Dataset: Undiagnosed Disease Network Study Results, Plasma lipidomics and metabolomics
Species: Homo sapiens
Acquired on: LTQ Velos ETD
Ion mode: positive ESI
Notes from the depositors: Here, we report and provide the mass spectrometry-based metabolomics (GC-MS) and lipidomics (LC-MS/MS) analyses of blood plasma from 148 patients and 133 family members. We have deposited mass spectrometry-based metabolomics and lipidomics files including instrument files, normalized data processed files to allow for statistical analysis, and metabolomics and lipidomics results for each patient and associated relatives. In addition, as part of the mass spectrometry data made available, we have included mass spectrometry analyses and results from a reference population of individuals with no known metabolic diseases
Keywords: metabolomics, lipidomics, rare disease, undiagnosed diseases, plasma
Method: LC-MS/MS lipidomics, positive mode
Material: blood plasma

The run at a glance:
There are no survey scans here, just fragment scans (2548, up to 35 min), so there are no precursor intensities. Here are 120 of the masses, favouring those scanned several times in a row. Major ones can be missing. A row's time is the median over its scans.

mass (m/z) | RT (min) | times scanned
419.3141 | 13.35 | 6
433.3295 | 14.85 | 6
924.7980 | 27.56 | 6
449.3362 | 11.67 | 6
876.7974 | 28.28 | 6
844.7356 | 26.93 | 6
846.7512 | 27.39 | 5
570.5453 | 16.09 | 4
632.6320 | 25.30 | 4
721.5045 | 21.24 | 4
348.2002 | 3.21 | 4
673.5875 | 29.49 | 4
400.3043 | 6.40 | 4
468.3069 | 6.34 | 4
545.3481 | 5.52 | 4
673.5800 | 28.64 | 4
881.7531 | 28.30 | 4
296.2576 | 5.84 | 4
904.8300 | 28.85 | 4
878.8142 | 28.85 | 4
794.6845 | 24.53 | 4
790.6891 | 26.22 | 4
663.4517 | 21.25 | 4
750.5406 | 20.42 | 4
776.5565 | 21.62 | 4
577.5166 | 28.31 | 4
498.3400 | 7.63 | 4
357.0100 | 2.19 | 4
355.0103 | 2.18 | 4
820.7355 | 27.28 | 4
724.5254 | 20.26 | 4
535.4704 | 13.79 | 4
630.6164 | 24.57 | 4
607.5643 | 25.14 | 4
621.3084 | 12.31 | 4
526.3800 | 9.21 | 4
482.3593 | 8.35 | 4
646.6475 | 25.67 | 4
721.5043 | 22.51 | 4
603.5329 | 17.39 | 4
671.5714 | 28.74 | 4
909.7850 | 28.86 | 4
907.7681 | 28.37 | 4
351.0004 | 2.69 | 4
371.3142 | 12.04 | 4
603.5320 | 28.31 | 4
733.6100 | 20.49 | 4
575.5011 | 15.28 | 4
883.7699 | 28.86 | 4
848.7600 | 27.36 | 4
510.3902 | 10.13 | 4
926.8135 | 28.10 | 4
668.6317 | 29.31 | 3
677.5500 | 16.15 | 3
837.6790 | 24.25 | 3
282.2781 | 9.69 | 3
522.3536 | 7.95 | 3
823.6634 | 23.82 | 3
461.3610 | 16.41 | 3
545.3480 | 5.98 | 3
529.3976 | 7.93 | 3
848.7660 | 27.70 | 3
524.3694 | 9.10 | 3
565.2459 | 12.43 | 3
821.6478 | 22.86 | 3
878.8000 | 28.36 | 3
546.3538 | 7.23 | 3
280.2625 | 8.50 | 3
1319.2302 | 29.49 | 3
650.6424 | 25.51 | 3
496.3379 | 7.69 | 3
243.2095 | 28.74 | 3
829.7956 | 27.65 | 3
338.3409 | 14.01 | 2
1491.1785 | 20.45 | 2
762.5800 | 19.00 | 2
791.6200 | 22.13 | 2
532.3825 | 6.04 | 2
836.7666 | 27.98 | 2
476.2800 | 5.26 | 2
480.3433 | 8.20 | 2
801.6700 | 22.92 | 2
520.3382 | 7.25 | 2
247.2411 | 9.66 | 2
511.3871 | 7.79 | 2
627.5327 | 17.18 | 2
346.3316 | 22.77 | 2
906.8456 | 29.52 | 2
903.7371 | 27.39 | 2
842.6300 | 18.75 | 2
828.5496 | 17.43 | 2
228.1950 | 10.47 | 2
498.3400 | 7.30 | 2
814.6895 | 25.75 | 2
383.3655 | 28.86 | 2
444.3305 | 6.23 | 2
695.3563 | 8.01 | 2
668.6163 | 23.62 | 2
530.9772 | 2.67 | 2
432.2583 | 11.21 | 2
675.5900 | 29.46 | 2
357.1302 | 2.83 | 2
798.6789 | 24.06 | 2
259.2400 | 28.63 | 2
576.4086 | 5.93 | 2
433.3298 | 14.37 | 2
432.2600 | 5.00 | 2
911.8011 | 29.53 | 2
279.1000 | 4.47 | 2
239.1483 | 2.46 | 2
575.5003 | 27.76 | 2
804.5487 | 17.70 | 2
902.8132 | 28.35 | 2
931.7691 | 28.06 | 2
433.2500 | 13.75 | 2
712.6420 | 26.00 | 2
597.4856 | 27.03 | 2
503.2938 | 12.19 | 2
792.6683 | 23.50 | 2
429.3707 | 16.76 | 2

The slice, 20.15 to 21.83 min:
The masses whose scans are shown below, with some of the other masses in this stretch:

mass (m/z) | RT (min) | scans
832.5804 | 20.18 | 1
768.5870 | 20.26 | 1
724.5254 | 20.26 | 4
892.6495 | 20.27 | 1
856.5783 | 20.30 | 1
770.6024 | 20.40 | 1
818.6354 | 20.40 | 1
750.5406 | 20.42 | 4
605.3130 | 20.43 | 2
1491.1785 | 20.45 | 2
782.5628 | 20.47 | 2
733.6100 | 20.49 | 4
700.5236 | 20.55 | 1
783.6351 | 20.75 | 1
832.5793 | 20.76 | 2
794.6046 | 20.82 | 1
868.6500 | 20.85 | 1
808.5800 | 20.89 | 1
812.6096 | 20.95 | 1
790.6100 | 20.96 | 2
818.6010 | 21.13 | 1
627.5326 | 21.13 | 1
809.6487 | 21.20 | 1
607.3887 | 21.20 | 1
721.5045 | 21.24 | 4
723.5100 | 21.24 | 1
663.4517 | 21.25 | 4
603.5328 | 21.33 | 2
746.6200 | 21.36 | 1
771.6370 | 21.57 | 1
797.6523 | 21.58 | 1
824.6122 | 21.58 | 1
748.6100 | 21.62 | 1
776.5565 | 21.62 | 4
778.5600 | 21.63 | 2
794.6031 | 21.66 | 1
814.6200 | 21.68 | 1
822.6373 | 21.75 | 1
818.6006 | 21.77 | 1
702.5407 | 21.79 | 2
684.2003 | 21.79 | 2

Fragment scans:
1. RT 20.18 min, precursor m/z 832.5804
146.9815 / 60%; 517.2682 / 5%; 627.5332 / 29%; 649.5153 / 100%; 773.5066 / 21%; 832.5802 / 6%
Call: Assigned product ions: 627.5332 C41H71O4+, 146.9815 C2H5NaO4P+. Tentatively the lipid PC 38:4 (C46H84NO8P, [M+Na]+). (p = 0.50)

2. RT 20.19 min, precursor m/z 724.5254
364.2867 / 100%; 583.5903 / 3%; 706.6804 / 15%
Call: Ion formula C41H75NO7P+; adduct and structure open. A better scan would help confirm this. (p = 0.98)

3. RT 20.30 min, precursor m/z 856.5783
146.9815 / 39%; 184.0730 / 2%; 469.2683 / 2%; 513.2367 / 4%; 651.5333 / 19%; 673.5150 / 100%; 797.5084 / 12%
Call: Fragments: 797.5084 C45H75NaO8P+, 651.5333 C43H71O4+, 513.2367 C27H39NaO6P+, 146.9815 C2H5NaO4P+. Tentatively the lipid PC 40:6 (C48H84NO8P, [M+Na]+). (p = 0.61)

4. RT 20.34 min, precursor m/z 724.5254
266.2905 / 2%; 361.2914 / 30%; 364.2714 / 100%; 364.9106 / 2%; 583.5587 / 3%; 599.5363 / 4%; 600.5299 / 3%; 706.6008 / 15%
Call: Best ion formula, uncertain: C41H75NO7P+. (p = 0.82) Class: Glycerophospholipids. A better scan would help confirm this.

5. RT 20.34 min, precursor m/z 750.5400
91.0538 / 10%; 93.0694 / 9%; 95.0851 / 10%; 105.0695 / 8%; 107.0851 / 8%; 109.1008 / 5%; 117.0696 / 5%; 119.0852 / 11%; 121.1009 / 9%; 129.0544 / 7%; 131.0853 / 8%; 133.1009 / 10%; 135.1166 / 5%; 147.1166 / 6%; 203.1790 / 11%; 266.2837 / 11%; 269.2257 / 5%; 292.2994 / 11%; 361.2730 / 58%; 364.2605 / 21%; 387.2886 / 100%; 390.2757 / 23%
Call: Peaks explained: 390.2757 C20H41NO4P+, 387.2886 C25H39O3+, 364.2605 C18H39NO4P+, 361.2730 C23H37O3+. Ion formula C43H77NO7P+; adduct and structure open. (p = 1.00)

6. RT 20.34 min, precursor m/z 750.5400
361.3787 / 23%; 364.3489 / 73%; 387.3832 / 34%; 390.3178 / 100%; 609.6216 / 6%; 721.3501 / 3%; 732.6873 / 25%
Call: Best ion formula, uncertain: C43H77NO7P+. A better scan would help confirm this.

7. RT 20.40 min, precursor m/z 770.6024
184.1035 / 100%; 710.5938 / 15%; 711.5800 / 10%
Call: Best ion formula, uncertain: C44H85NO7P+. Some main peaks are unassigned, so the spectrum may be mixed.

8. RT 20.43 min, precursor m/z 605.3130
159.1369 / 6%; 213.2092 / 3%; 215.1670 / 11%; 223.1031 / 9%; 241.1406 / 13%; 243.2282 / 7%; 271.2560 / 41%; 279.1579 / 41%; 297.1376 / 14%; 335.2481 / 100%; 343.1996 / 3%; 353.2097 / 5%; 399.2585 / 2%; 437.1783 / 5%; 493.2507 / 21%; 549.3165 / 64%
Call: Ion formula C33H51O6P2+; adduct and structure open. A better scan would help confirm this.

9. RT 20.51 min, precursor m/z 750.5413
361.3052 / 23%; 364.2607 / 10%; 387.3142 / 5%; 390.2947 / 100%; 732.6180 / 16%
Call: Best ion formula, uncertain: C43H77NO7P+. A better scan would help confirm this.

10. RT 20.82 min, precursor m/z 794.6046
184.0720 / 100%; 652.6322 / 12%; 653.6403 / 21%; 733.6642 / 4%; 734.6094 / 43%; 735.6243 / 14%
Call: Lipid: PC O-38:5 (C46H84NO7P, [M+H]+). Sum composition; the individual chains are not resolved.

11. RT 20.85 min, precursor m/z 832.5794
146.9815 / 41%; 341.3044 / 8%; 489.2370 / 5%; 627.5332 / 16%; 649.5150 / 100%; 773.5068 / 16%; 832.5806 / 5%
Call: Assigned ions: 773.5068 C43H75NaO8P+, 627.5332 C41H71O4+, 146.9815 C2H5NaO4P+. Tentatively the lipid PC 38:4 (C46H84NO8P, [M+Na]+). (p = 0.50)

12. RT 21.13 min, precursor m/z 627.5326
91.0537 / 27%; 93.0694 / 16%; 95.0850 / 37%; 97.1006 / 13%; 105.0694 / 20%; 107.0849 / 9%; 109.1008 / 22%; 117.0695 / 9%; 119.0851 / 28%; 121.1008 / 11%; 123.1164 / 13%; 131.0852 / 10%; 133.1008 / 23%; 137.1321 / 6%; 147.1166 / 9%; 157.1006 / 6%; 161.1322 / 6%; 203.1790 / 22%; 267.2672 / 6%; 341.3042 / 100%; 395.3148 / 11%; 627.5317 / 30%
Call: Fragment formulas: 341.3042 C21H41O3+, 95.0850 C7H11+. Ion formula C41H71O4+; adduct and structure open. (p = 0.96) Class: Glycerolipids.

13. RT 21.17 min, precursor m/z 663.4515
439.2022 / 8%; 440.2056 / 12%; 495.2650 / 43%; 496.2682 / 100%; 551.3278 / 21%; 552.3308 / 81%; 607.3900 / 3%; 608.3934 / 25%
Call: Assigned ions: 551.3278 C34H48O4P+, 495.2650 C30H40O4P+, 439.2022 C26H32O4P+. Likely Tris(2,4-di-tert-butylphenyl)phosphate, CC(C)(C)c1ccc(OP(=O)(Oc2ccc(C(C)(C)C)cc2C(C)(C)C)Oc2ccc(C(C)(C)C)cc2C(C)(C)C)c(C(C)(C)C)c1 (C42H63O4P, [M+H]+).

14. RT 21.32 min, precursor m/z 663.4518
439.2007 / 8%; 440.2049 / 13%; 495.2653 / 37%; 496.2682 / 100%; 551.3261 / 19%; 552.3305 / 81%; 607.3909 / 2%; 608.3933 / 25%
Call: Fragment formulas: 551.3261 C34H48O4P+, 495.2653 C30H40O4P+. Likely Tris(2,4-di-tert-butylphenyl)phosphate, CC(C)(C)c1ccc(OP(=O)(Oc2ccc(C(C)(C)C)cc2C(C)(C)C)Oc2ccc(C(C)(C)C)cc2C(C)(C)C)c(C(C)(C)C)c1 (C42H63O4P, [M+H]+). Some main peaks are unassigned, so the spectrum may be mixed.

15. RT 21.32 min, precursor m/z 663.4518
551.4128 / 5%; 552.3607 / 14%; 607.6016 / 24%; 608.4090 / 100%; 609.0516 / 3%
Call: Ion formula C42H64O4P+; adduct and structure open. A better scan would help confirm this.

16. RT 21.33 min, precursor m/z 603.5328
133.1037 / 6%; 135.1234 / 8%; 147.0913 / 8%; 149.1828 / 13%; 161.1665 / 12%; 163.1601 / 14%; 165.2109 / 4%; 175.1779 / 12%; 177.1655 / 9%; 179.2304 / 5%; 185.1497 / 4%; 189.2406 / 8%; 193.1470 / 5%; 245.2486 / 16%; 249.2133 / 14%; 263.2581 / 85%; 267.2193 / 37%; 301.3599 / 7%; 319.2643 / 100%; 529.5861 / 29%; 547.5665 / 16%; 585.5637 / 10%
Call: Best ion formula, uncertain: C39H71O4+. A better scan would help confirm this.

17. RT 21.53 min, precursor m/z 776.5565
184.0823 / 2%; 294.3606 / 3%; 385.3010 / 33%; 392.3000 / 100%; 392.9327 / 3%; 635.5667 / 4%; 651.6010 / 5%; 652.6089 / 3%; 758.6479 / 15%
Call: Best ion formula, uncertain: C45H79NO7P+. A better scan would help confirm this.

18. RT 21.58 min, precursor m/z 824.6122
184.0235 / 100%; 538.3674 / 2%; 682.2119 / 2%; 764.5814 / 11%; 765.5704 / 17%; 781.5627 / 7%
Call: Best ion formula, uncertain: C47H87NO8P+.

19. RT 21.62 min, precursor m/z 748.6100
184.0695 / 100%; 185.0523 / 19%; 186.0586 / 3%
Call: Best ion formula, uncertain: C42H85NO7P+. What was isolated is the M+2 isotope of that ion.

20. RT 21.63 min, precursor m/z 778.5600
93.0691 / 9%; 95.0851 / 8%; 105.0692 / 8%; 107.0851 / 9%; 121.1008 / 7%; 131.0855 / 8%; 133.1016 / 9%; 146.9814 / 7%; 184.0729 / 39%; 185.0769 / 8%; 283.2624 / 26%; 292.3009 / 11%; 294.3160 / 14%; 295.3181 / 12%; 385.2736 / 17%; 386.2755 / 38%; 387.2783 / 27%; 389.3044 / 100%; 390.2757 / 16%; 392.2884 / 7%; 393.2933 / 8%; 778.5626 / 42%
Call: By mass alone: 131.0855 C10H11+, 107.0851 C8H11+, 105.0692 C8H9+, 95.0851 C7H11+, 93.0691 C7H9+.

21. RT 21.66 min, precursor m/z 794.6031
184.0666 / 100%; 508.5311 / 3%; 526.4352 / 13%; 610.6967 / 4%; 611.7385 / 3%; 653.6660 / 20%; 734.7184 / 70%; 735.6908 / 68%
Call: Best ion formula, uncertain: C46H85NO7P+. Some main peaks are unassigned, so the spectrum may be mixed.

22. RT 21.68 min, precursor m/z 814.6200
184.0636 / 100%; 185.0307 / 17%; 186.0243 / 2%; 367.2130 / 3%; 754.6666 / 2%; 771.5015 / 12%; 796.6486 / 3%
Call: Tentatively the lipid PC 38:3 (C46H86NO8P, [M+H]+). What was isolated is the M+2 isotope of that ion. (p = 0.57)

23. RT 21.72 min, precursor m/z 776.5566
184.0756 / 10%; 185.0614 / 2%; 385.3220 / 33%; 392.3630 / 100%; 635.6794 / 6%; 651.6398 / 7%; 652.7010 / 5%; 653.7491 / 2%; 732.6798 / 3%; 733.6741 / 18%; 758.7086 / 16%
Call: Best ion formula, uncertain: C45H79NO7P+.

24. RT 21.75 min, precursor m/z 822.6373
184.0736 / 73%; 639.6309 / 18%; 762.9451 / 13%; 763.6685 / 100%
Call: Lipid: PC O-40:5 (C48H88NO7P, [M+H]+).

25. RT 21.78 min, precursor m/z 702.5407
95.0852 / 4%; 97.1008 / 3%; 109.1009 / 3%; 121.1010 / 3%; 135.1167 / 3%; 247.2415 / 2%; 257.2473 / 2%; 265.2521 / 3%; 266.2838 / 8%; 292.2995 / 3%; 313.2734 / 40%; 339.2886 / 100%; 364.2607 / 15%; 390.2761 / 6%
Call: Assigned ions: 339.2886 C21H39O3+, 313.2734 C19H37O3+. Ion formula C39H77NO7P+; adduct and structure open. (p = 0.99) Class: Glycerophospholipids.

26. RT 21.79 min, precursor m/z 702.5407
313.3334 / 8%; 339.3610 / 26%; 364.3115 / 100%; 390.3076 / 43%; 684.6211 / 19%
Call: Best ion formula, uncertain: C39H77NO7P+. A better scan would help confirm this. (p = 0.70)

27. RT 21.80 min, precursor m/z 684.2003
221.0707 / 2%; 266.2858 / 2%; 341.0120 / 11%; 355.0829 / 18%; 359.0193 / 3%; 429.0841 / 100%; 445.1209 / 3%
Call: Likely siloxane background ion. A better scan would help confirm this. (p = 0.93)

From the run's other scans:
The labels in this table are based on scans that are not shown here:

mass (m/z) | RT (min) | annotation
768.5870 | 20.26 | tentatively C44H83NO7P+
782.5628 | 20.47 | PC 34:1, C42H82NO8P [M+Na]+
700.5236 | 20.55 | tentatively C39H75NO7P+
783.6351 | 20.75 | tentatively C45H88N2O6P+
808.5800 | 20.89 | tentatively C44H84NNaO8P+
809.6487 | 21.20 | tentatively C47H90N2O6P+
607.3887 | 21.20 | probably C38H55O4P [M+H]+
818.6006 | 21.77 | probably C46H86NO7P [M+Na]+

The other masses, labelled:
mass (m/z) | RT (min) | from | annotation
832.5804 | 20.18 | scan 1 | tentatively PC 38:4, C46H84NO8P [M+Na]+
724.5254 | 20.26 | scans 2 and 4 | probably C41H75NO7P+
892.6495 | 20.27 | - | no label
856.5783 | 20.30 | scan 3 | tentatively PC 40:6, C48H84NO8P [M+Na]+
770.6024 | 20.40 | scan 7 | tentatively C44H85NO7P+ (the spectrum may be mixed)
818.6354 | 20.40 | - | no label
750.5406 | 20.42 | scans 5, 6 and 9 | C43H77NO7P+
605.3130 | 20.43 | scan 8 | probably C33H51O6P2+
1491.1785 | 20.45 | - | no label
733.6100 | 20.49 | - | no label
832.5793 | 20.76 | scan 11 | tentatively PC 38:4, C46H84NO8P [M+Na]+
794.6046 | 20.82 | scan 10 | PC O-38:5, C46H84NO7P [M+H]+
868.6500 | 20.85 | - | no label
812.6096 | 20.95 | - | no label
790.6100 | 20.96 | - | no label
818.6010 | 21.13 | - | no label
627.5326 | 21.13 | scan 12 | C41H71O4+
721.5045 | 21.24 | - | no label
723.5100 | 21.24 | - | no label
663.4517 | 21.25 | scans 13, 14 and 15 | likely Tris(2,4-di-tert-butylphenyl)phosphate, C42H63O4P [M+H]+, usually a lab contaminant
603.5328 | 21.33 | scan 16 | tentatively C39H71O4+
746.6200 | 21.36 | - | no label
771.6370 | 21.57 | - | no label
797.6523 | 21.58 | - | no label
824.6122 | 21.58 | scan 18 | tentatively C47H87NO8P+
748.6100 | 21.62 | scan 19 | perhaps an isotope peak of C42H85NO7P+
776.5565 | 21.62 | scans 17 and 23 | tentatively C45H79NO7P+
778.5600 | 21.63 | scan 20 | no label
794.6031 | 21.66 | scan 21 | tentatively C46H85NO7P+ (the spectrum may be mixed)
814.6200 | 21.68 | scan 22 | perhaps an isotope peak of C46H87NO8P+
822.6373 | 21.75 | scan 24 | PC O-40:5, C48H88NO7P [M+H]+
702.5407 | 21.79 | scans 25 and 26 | C39H77NO7P+
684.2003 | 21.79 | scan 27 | probably a siloxane background ion